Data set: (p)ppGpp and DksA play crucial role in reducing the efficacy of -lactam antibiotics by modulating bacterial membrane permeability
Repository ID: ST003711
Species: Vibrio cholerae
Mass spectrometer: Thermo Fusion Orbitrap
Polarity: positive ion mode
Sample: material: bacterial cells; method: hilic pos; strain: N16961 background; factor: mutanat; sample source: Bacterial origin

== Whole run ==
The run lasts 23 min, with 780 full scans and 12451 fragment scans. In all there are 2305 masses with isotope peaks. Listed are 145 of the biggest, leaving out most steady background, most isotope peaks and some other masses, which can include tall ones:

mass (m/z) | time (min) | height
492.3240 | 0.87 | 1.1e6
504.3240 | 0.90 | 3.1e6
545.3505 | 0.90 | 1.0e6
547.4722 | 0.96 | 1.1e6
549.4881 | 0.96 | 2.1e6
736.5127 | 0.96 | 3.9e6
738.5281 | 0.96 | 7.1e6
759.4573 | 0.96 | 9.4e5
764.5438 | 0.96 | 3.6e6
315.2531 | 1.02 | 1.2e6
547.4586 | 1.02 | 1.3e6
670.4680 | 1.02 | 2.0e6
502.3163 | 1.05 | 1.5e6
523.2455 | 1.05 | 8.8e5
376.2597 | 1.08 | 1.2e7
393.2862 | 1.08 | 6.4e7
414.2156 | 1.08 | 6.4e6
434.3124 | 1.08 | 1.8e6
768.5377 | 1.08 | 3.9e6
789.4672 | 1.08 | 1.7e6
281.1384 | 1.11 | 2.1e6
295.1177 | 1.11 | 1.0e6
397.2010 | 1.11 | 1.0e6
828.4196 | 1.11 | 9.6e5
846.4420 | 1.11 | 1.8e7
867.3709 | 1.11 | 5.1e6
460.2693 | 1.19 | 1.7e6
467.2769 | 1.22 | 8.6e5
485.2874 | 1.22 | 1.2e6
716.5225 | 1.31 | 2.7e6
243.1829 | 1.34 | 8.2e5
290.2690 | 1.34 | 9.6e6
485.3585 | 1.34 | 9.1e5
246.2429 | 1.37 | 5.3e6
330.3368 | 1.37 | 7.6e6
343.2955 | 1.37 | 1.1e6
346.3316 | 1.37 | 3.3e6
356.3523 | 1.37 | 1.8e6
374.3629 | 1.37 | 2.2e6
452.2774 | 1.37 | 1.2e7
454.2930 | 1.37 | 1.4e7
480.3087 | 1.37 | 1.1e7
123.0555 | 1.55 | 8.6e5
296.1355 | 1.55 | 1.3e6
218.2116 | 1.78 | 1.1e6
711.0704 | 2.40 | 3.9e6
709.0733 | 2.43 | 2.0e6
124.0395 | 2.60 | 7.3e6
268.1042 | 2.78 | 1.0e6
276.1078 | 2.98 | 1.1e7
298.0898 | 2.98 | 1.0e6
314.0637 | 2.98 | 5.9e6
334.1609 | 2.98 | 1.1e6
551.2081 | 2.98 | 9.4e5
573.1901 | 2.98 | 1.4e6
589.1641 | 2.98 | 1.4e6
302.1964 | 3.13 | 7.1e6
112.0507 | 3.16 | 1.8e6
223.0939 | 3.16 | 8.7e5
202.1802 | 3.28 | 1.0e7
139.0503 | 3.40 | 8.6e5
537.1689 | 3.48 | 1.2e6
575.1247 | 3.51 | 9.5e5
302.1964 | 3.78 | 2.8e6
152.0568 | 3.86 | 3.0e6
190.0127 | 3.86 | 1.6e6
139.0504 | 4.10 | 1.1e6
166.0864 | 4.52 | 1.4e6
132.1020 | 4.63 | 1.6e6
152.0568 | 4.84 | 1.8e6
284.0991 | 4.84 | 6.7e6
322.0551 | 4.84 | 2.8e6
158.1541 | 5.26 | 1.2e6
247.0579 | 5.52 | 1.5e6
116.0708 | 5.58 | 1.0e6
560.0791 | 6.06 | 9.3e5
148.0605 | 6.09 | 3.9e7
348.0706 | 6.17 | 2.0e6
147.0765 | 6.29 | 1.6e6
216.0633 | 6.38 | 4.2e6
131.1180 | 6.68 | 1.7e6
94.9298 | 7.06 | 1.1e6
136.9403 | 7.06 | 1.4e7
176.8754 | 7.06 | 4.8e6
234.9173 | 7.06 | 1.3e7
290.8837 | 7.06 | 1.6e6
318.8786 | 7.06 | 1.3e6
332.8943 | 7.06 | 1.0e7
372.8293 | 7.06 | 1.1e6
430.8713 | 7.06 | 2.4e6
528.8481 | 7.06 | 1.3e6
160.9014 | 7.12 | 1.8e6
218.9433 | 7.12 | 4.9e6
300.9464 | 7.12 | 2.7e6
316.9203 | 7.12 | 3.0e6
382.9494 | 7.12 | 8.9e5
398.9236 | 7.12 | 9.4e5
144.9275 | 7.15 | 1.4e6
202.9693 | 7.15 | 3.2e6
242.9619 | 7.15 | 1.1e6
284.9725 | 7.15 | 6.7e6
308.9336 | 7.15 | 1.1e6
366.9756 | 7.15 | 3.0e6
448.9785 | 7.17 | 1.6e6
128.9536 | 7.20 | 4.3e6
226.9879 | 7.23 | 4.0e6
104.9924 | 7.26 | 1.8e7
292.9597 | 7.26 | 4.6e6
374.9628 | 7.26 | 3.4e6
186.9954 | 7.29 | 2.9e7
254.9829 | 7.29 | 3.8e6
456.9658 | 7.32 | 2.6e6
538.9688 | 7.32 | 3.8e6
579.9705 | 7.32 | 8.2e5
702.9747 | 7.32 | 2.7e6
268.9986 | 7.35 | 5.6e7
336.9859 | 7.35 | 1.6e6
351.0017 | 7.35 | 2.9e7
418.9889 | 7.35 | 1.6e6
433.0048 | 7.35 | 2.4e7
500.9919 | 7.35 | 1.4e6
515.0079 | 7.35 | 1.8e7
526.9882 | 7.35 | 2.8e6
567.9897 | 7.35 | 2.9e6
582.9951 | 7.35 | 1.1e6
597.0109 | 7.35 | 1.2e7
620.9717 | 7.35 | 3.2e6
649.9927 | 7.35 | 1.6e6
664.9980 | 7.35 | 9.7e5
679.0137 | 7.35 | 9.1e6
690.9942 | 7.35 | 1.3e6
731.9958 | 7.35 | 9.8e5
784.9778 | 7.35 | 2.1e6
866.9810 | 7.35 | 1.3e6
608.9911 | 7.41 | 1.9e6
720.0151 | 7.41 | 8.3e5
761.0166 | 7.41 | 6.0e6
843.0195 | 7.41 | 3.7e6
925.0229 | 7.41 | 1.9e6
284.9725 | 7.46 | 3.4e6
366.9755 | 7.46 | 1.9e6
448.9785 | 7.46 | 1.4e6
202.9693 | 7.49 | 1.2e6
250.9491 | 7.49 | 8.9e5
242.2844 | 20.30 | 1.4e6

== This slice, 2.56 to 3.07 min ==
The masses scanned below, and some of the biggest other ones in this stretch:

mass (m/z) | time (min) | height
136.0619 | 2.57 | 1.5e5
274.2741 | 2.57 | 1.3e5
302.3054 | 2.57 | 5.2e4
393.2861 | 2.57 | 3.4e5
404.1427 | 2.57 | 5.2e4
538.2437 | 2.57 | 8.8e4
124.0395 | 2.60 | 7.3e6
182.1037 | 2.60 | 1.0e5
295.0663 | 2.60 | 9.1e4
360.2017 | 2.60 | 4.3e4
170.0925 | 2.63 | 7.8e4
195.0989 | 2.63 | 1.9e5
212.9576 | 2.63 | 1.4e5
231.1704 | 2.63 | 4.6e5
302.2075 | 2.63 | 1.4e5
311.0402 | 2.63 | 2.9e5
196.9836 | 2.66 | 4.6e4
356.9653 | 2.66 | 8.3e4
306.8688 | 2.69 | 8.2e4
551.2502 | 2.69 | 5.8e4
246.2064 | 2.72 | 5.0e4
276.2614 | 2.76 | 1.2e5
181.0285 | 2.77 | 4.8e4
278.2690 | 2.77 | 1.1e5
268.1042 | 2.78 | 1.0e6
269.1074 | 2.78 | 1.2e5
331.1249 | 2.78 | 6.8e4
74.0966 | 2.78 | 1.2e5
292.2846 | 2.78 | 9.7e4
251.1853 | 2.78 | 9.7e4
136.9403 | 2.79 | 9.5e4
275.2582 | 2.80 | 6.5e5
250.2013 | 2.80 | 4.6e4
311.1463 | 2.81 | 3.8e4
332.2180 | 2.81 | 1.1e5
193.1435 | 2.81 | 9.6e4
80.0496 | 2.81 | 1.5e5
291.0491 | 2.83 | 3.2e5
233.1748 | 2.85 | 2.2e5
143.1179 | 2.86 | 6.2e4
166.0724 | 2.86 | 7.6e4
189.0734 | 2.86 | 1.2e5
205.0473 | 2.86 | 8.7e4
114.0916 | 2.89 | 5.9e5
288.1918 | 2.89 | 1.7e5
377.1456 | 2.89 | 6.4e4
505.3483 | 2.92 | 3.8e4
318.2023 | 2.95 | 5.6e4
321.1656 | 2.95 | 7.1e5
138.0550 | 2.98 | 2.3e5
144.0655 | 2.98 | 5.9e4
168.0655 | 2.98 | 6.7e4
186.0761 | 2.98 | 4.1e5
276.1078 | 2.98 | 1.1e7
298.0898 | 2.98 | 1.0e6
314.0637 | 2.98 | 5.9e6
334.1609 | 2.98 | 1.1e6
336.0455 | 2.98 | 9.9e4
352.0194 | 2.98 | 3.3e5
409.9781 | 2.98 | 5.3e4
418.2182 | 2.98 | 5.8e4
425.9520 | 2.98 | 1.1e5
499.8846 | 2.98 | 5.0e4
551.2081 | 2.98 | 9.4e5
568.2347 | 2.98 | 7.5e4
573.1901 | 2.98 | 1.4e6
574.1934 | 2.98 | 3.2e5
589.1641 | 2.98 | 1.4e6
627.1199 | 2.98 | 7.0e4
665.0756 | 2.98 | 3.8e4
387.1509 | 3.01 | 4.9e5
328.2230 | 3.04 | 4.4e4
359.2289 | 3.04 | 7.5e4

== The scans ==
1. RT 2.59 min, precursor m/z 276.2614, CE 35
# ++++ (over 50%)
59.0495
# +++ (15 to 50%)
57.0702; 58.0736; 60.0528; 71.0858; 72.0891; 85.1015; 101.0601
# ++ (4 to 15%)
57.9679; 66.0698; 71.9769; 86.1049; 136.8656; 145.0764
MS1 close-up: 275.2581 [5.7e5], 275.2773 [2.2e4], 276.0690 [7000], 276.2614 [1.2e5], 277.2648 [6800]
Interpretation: Ion C16H35O3+, likely [M+H]+ of C16H34O3; structure open. What was isolated is the M+1 isotope of that ion. Confidence 0.92.

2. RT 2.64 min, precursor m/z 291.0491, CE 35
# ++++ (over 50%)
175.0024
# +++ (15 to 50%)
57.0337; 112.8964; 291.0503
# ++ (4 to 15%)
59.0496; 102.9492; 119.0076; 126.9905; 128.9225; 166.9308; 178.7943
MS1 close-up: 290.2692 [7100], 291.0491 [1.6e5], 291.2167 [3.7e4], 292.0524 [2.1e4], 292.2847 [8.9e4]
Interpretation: Tentative formulas, best first: C8H12N4O6P+, score 0.17.

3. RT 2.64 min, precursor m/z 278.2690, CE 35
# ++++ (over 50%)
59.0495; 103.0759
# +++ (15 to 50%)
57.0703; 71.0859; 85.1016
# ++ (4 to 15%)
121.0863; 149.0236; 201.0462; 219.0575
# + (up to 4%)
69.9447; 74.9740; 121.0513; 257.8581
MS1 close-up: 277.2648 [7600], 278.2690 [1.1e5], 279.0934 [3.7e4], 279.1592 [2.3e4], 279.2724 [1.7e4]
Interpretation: [M+NH4]+ of C15H32O3; a weak lead is 1-[2-(2-methoxyethoxy)ethoxy]decane, CCCCCCCCCCOCCOCCOC or something close to it. Confidence 0.52. Likely class: Organooxygen compounds.
Annotated peaks:
m/z 57.0703 C4H9+
m/z 59.0495 C3H7O+
m/z 71.0859 C5H11+
m/z 85.1016 C6H13+
m/z 103.0759 C5H11O2+
m/z 121.0863 C5H13O3+

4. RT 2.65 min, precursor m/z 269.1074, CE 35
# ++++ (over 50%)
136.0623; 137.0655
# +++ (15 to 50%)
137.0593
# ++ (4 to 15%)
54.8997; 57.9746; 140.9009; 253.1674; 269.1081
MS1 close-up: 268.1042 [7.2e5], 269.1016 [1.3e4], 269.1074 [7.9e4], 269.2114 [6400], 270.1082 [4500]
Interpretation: Likely Adenosine, Nc1ncnc2c1ncn2C1OC(CO)C(O)C1O (C10H13N5O4, [M+H]+). What was isolated is the M+1 isotope of that ion. Confidence 0.73.

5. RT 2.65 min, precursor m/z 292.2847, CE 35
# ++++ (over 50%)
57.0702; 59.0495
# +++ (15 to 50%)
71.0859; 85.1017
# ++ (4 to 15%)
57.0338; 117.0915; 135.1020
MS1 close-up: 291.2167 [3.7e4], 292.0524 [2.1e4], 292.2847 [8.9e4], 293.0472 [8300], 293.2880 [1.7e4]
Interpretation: Ion C16H38NO3+, likely [M+NH4]+ of C16H34O3; structure open. Confidence 0.95.
Annotated peaks:
m/z 57.0338 C3H5O+
m/z 57.0702 C4H9+
m/z 59.0495 C3H7O+
m/z 71.0859 C5H11+
m/z 85.1017 C6H13+
m/z 117.0915 C6H13O2+
m/z 135.1020 C6H15O3+

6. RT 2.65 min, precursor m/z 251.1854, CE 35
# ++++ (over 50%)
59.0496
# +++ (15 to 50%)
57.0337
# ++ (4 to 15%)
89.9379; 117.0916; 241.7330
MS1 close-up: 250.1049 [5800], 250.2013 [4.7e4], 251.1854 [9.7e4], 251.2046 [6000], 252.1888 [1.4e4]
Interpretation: Tentatively Tetrapropylene glycol, CC(O)COC(C)COC(C)COC(C)CO (C12H26O5, [M+H]+). Confidence 0.53. Likely class: Organooxygen compounds.
Annotated peaks:
m/z 57.0337 C3H5O+
m/z 59.0496 C3H7O+
m/z 117.0916 C6H13O2+
Candidates for C12H26O5 [M+H]+, with the chance of each:
Tetrapropylene glycol, CC(O)COC(C)COC(C)COC(C)CO (53%)
CC(O)COC(C)COCC(C)OCC(C)O (6%)
1-[2-[2-(2-hydroxypropoxy)propoxy]propoxy]propan-2-ol, CC(O)COCC(C)OCC(C)OCC(C)O (5%)
CC(O)COCC(C)OC(C)COCC(C)O (5%)
3-[3-[3-(3-hydroxypropoxy)propoxy]propoxy]propan-1-ol, OCCCOCCCOCCCOCCCO (5%)
something else (26%)

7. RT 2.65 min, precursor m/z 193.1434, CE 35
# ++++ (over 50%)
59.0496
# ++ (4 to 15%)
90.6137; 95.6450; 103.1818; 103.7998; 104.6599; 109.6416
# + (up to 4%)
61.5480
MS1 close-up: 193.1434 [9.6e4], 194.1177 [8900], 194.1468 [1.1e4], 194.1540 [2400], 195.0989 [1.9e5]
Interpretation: Ion C9H21O4+, likely [M+H]+ of C9H20O4; structure open. Confidence 0.91. Likely class: Organooxygen compounds. A better scan would help confirm this.
Annotated peaks:
m/z 59.0496 C3H7O+
Candidates for C9H20O4 [M+H]+, with the chance of each:
2-[2-(2-hydroxypropoxy)propoxy]propan-1-ol, CC(O)COC(C)COC(C)CO (17%)
1-[2-(2-hydroxypropoxy)propoxy]propan-2-ol, CC(O)COCC(C)OCC(C)O (9%)
3-[3-(3-hydroxypropoxy)propoxy]propan-1-ol, OCCCOCCCOCCCO (6%)
something else (68%)

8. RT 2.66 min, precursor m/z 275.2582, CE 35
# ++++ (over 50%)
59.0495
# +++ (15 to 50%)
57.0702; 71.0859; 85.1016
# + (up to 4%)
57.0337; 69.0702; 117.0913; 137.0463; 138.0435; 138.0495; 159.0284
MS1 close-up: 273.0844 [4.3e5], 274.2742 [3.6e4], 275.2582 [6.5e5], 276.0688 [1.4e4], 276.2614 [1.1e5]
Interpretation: Ion C16H35O3+, likely [M+H]+ of C16H34O3; structure open. Confidence 0.98.
Annotated peaks:
m/z 57.0702 C4H9+
m/z 59.0495 C3H7O+
m/z 71.0859 C5H11+
m/z 85.1016 C6H13+
Candidates for C16H34O3 [M+H]+, with the chance of each:
1-(1-decoxypropan-2-yloxy)propan-2-ol, CCCCCCCCCCOCC(C)OCC(C)O (11%)
CC(C)CCCC(C)CCOCC(C)OCC(C)O (in silico) (8%)
something else (81%)

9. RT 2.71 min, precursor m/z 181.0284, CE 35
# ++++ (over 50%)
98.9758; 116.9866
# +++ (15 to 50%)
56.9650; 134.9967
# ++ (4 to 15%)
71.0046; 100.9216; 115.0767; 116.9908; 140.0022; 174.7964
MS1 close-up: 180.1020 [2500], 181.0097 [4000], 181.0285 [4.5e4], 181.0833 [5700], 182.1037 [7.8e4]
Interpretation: Likely inorganic or metal-containing ion. Confidence 0.80.

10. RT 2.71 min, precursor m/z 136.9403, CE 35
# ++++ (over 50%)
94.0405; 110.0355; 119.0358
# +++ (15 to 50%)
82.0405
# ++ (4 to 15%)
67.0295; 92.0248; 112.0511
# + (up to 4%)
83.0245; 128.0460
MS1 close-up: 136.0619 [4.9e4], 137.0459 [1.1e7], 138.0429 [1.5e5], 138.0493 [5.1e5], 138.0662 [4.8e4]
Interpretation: Unknown. The spectrum may be mixed.

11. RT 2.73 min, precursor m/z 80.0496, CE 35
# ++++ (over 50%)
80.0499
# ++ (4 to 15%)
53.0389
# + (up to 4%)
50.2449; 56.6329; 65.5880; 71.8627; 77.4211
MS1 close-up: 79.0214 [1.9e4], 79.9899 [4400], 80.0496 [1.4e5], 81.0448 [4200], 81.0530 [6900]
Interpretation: The ion is C5H6N+. A better scan would help confirm this. Confidence 0.97.
Annotated peaks:
m/z 53.0389 C4H5+ (HCN lost)
m/z 80.0499 C5H6N+ precursor

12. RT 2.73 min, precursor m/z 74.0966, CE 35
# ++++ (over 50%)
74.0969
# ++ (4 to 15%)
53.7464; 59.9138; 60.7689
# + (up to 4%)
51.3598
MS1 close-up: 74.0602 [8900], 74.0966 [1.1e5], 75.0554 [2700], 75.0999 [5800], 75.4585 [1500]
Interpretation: The ion is C4H12N+. A better scan would help confirm this.

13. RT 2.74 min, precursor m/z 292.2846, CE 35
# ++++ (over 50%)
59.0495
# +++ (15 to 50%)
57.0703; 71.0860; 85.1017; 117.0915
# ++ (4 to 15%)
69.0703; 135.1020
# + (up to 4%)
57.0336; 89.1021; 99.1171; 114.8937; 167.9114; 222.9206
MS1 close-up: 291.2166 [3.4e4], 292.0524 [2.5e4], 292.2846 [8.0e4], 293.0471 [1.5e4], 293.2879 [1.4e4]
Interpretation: Ion C16H38NO3+, likely [M+NH4]+ of C16H34O3; structure open. Confidence 0.95.
Annotated peaks:
m/z 57.0703 C4H9+
m/z 59.0495 C3H7O+
m/z 69.0703 C5H9+
m/z 71.0860 C5H11+
m/z 85.1017 C6H13+
m/z 117.0915 C6H13O2+
m/z 135.1020 C6H15O3+

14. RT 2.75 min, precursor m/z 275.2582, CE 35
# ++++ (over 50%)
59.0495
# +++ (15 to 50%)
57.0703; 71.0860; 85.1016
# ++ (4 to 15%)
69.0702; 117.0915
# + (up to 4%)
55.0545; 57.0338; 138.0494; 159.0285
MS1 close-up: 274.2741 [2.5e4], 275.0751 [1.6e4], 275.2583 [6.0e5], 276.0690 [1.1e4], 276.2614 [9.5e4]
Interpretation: Ion C16H35O3+, likely [M+H]+ of C16H34O3; structure open. Confidence 0.98.
Annotated peaks:
m/z 57.0703 C4H9+
m/z 59.0495 C3H7O+
m/z 69.0702 C5H9+
m/z 71.0860 C5H11+
m/z 85.1016 C6H13+
m/z 117.0915 C6H13O2+
Candidates for C16H34O3 [M+H]+, with the chance of each:
1-(1-decoxypropan-2-yloxy)propan-2-ol, CCCCCCCCCCOCC(C)OCC(C)O (11%)
CC(C)CCCC(C)CCOCC(C)OCC(C)O (in silico) (8%)
something else (81%)

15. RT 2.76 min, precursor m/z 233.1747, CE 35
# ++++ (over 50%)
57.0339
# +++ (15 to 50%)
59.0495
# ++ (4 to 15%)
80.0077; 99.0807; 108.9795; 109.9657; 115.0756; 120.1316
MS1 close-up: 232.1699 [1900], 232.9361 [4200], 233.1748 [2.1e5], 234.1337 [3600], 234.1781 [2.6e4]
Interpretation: Ion C12H25O4+, likely [M+H]+ of C12H24O4; structure open. Confidence 0.91.
Annotated peaks:
m/z 57.0339 C3H5O+
m/z 59.0495 C3H7O+
m/z 99.0807 C6H11O+
m/z 115.0756 C6H11O2+

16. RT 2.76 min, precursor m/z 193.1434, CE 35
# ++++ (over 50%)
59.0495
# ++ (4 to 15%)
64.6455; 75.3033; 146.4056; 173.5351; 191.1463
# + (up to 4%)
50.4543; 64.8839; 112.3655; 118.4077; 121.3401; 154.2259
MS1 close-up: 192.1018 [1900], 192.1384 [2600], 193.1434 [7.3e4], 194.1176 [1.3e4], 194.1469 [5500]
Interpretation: Ion C9H21O4+, likely [M+H]+ of C9H20O4; structure open. Confidence 0.72.
Annotated peaks:
m/z 59.0495 C3H7O+

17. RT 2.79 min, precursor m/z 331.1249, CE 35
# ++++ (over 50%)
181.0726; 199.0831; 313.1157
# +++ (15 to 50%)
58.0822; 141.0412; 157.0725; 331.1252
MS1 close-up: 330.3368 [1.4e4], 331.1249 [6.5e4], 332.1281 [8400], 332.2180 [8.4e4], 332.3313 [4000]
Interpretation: Ion C12H19N4O7+, likely [M+H]+ of C12H18N4O7; structure open. Confidence 0.84.
Annotated peaks:
m/z 141.0412 C4H5N4O2+
m/z 157.0725 C5H9N4O2+
m/z 181.0726 C7H9N4O2+
m/z 199.0831 C7H11N4O3+
m/z 313.1157 C12H17N4O6+ (H2O lost)
m/z 331.1252 C12H19N4O7+ precursor

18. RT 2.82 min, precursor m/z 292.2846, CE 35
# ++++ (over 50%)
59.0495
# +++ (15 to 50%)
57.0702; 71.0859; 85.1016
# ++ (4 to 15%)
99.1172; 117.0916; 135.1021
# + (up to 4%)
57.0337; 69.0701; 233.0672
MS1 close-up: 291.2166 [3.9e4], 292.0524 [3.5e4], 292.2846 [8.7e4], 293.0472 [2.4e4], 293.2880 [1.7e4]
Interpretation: Ion C16H38NO3+, likely [M+NH4]+ of C16H34O3; structure open. Confidence 0.95.
Annotated peaks:
m/z 57.0702 C4H9+
m/z 59.0495 C3H7O+
m/z 71.0859 C5H11+
m/z 85.1016 C6H13+
m/z 99.1172 C7H15+
m/z 117.0916 C6H13O2+
m/z 135.1021 C6H15O3+

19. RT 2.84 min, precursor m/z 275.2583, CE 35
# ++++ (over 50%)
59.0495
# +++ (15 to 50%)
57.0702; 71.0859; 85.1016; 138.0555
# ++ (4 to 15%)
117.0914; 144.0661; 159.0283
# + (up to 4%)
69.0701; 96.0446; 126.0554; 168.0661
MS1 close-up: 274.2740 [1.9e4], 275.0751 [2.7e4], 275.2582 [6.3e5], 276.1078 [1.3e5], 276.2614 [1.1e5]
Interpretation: Ion C16H35O3+, likely [M+H]+ of C16H34O3; structure open. Confidence 0.97.
Annotated peaks:
m/z 57.0702 C4H9+
m/z 59.0495 C3H7O+
m/z 71.0859 C5H11+
m/z 85.1016 C6H13+
m/z 117.0914 C6H13O2+
Candidates for C16H34O3 [M+H]+, with the chance of each:
1-(1-decoxypropan-2-yloxy)propan-2-ol, CCCCCCCCCCOCC(C)OCC(C)O (11%)
CC(C)CCCC(C)CCOCC(C)OCC(C)O (in silico) (8%)
something else (81%)

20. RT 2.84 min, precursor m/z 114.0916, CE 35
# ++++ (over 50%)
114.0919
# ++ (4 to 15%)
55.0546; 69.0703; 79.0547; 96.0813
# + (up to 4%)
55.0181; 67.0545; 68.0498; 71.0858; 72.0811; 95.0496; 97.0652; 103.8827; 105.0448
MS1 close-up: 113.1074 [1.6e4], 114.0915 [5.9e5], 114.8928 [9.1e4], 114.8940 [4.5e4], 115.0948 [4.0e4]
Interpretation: The ion is C6H12NO+. Confidence 1.00.
Annotated peaks:
m/z 55.0181 C3H3O+ (C3H9N lost)
m/z 55.0546 C4H7+ (C2H5NO lost)
m/z 67.0545 C5H7+ (CH5NO lost)
m/z 68.0498 C4H6N+ (C2H6O lost)
m/z 69.0703 C5H9+ (CH3NO lost)
m/z 71.0858 C5H11+ (HNCO lost)
m/z 72.0811 C4H10N+ (C2H2O lost)
m/z 79.0547 C6H7+ (H2O + NH3 lost)
m/z 96.0813 C6H10N+ (H2O lost)
m/z 97.0652 C6H9O+ (NH3 lost)
m/z 114.0919 C6H12NO+ precursor

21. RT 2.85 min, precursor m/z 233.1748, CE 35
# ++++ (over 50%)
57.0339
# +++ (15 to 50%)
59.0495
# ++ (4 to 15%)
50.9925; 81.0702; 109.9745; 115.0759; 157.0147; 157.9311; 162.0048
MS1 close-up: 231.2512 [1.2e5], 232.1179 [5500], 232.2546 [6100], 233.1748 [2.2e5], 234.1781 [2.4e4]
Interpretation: The ion is C12H25O4+. Confidence 0.98.
Annotated peaks:
m/z 57.0339 C3H5O+
m/z 59.0495 C3H7O+
m/z 81.0702 C6H9+
m/z 115.0759 C6H11O2+
Candidates, with the chance of each:
C=CCOCC(C)OCC(C)OCC(C)O as [M+H]+ (5%)
Tetrapropylene glycol, CC(O)COC(C)COC(C)COC(C)CO as [M+H-H2O]+ (5%)
something else (90%)

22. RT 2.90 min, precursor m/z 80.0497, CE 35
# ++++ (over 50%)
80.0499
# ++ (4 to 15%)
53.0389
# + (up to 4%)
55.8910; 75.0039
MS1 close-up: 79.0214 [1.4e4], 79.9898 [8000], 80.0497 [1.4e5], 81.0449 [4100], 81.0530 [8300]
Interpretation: The ion is C5H6N+. Possibly formed in the source. Confidence 1.00.
Annotated peaks:
m/z 53.0389 C4H5+ (HCN lost)
m/z 80.0499 C5H6N+ precursor

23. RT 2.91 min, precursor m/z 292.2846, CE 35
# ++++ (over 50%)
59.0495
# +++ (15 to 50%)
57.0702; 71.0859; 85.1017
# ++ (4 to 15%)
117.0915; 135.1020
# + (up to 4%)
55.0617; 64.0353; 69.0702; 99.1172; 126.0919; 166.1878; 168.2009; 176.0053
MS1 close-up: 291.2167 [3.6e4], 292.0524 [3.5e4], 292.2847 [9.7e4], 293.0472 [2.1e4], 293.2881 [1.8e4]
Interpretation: Ion C16H38NO3+, likely [M+NH4]+ of C16H34O3; structure open. Confidence 0.95.
Annotated peaks:
m/z 57.0702 C4H9+
m/z 59.0495 C3H7O+
m/z 71.0859 C5H11+
m/z 85.1017 C6H13+
m/z 117.0915 C6H13O2+
m/z 135.1020 C6H15O3+

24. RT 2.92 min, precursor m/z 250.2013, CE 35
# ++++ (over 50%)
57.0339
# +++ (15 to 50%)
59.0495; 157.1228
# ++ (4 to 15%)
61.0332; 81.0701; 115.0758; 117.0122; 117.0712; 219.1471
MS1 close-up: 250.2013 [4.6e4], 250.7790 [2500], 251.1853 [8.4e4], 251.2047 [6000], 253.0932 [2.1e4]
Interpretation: Tentative composition C12H28NO4+. Confidence 0.67.
Annotated peaks:
m/z 57.0339 C3H5O+
m/z 59.0495 C3H7O+
m/z 81.0701 C6H9+
m/z 115.0758 C6H11O2+
m/z 117.0712 C9H9+
m/z 157.1228 C9H17O2+

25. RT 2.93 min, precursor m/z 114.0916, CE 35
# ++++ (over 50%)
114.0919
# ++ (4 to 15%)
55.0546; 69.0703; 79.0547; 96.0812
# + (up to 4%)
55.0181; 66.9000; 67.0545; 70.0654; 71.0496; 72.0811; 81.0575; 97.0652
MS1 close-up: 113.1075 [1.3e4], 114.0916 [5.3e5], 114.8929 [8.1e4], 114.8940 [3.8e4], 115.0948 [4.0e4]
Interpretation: The ion is C6H12NO+. Confidence 1.00.
Annotated peaks:
m/z 55.0181 C3H3O+ (C3H9N lost)
m/z 55.0546 C4H7+ (C2H5NO lost)
m/z 67.0545 C5H7+ (CH5NO lost)
m/z 69.0703 C5H9+ (CH3NO lost)
m/z 70.0654 C4H8N+ (C2H4O lost)
m/z 71.0496 C4H7O+ (C2H5N lost)
m/z 72.0811 C4H10N+ (C2H2O lost)
m/z 79.0547 C6H7+ (H2O + NH3 lost)
m/z 96.0812 C6H10N+ (H2O lost)
m/z 97.0652 C6H9O+ (NH3 lost)
m/z 114.0919 C6H12NO+ precursor

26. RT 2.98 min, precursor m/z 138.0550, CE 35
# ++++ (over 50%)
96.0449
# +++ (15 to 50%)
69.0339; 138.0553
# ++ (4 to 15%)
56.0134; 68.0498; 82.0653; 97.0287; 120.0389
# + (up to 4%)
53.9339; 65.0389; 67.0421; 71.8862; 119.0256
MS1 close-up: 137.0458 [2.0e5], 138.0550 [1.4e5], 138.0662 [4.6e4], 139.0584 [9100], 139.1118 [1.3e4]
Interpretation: The ion is C7H8NO2+. Possibly formed in the source. Confidence 1.00.
Annotated peaks:
m/z 56.0134 C2H2NO+ (C5H6O lost)
m/z 68.0498 C4H6N+ (C3H2O2 lost)
m/z 69.0339 C4H5O+ (C3H3NO lost)
m/z 82.0653 C5H8N+ (C2O2 lost)
m/z 96.0449 C5H6NO+ (C2H2O lost)
m/z 97.0287 C5H5O2+ (C2H3N lost)
m/z 138.0553 C7H8NO2+ precursor

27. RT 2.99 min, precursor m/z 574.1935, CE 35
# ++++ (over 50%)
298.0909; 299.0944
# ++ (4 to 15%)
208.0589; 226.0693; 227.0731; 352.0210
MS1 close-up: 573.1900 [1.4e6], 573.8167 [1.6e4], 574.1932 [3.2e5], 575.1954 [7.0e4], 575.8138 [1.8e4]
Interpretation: Unknown.

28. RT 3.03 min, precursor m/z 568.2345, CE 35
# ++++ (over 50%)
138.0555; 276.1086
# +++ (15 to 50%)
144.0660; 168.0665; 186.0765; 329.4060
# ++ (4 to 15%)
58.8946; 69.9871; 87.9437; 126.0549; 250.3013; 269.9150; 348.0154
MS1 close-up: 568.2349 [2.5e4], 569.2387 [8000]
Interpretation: The ion is C22H38N3O14+. Confidence 0.93.
Annotated peaks:
m/z 126.0549 C6H8NO2+
m/z 138.0555 C7H8NO2+
m/z 144.0660 C6H10NO3+
m/z 168.0665 C8H10NO3+
m/z 186.0765 C8H12NO4+
m/z 276.1086 C11H18NO7+

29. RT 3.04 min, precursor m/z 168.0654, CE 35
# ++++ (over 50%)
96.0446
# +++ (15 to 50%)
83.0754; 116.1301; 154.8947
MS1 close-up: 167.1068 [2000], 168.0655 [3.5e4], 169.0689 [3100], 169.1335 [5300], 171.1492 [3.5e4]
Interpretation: Ion C8H10NO3+, likely [M+H]+ of C8H9NO3; structure open. Some main peaks are unassigned, so the spectrum may be mixed.

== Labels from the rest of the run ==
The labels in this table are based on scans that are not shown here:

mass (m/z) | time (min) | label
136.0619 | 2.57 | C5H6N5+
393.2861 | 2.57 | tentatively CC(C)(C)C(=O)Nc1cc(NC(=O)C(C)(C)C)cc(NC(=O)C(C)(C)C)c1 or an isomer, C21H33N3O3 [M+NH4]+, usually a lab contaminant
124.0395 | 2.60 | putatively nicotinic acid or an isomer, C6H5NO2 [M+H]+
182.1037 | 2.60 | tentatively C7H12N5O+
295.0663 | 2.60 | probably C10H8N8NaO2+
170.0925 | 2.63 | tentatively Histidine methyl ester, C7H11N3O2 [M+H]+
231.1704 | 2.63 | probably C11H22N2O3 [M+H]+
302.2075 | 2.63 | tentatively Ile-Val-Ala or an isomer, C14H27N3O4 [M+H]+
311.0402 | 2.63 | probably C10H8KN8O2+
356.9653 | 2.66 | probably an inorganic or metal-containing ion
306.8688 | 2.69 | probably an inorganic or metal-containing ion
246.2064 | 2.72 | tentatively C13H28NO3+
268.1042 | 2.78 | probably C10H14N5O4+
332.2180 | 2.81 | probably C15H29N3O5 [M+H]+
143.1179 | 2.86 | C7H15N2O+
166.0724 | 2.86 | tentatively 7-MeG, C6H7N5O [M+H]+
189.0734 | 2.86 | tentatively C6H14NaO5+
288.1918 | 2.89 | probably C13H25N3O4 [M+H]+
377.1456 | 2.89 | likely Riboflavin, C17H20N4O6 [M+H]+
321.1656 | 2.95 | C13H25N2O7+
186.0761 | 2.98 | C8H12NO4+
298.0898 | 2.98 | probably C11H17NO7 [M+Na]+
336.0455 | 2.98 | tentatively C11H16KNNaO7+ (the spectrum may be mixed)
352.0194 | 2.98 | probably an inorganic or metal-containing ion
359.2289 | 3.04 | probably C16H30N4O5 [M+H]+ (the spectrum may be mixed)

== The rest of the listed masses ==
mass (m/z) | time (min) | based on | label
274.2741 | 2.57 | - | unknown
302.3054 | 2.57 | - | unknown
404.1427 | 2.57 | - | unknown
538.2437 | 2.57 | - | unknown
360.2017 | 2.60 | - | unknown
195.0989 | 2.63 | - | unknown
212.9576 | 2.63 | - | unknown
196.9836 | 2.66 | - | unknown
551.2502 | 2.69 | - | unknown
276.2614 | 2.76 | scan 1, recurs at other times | perhaps an isotope peak of C16H35O3+ (perhaps background, or a peak's tail)
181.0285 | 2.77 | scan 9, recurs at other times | probably an inorganic or metal-containing ion (perhaps background, or a peak's tail)
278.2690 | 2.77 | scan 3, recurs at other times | tentatively 1-[2-(2-methoxyethoxy)ethoxy]decane or an isomer, C15H32O3 [M+NH4]+, usually a lab contaminant (perhaps background, or a peak's tail)
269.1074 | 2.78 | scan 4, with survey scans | probably an isotope peak of 268.1042
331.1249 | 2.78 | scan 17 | probably C12H18N4O7 [M+H]+
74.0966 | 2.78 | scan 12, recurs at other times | probably C4H12N+ (perhaps background, or a peak's tail)
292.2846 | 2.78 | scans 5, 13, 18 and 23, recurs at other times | probably C16H34O3 [M+NH4]+ (perhaps background, or a peak's tail)
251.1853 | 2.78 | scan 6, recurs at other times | tentatively Tetrapropylene glycol, C12H26O5 [M+H]+, usually a lab contaminant (perhaps background, or a peak's tail)
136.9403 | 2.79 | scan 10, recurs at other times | unknown (perhaps background, or a peak's tail)
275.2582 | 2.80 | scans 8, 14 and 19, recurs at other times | probably C16H34O3 [M+H]+ (perhaps background, or a peak's tail)
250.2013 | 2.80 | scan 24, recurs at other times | tentatively C12H28NO4+ (perhaps background, or a peak's tail)
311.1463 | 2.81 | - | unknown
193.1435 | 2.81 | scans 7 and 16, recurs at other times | probably C9H20O4 [M+H]+ (perhaps background, or a peak's tail)
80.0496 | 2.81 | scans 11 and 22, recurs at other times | probably C5H6N+ (perhaps background, or a peak's tail)
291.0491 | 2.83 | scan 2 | unknown
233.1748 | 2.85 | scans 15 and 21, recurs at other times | probably C12H24O4 [M+H]+ (perhaps background, or a peak's tail)
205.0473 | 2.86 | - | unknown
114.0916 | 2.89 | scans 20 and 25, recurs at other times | C6H12NO+ (perhaps background, or a peak's tail)
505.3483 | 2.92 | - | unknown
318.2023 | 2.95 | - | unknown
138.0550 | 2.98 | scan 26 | C7H8NO2+
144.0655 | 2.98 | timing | probably an in-source fragment of the molecule that gives 568.2347 (C22H34N2O14)
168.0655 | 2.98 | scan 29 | probably C8H9NO3 [M+H]+ (the spectrum may be mixed)
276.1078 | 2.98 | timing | probably [M+H]+ of the molecule that gives 298.0898 (C11H17NO7)
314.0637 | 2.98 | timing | probably [M+K]+ of the molecule that gives 298.0898 (C11H17NO7)
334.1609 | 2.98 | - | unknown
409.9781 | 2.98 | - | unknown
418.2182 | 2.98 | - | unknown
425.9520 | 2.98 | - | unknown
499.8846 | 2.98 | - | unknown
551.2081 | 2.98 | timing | probably [2M+H]+ of the molecule that gives 298.0898 (C11H17NO7)
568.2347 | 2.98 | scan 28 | C22H38N3O14+, which with 144.0655 fits [M+NH4]+ of C22H34N2O14
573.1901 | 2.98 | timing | probably [2M+Na]+ of the molecule that gives 298.0898 (C11H17NO7)
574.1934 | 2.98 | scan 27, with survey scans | probably an isotope peak of 573.1901
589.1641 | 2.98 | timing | probably [2M+K]+ of the molecule that gives 298.0898 (C11H17NO7)
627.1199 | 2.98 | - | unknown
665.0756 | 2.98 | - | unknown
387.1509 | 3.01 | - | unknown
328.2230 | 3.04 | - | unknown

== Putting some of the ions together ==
- At 2.98 min, 6 masses probably come from one molecule, C11H17NO7: 298.0898 [M+Na]+, 276.1078 [M+H]+, 314.0637 [M+K]+, 551.2081 [2M+H]+, 573.1901 [2M+Na]+ and 589.1641 [2M+K]+.
- At 2.98 min, 2 masses probably come from one molecule, C22H34N2O14: 568.2347 [M+NH4]+ and 144.0655 fragment.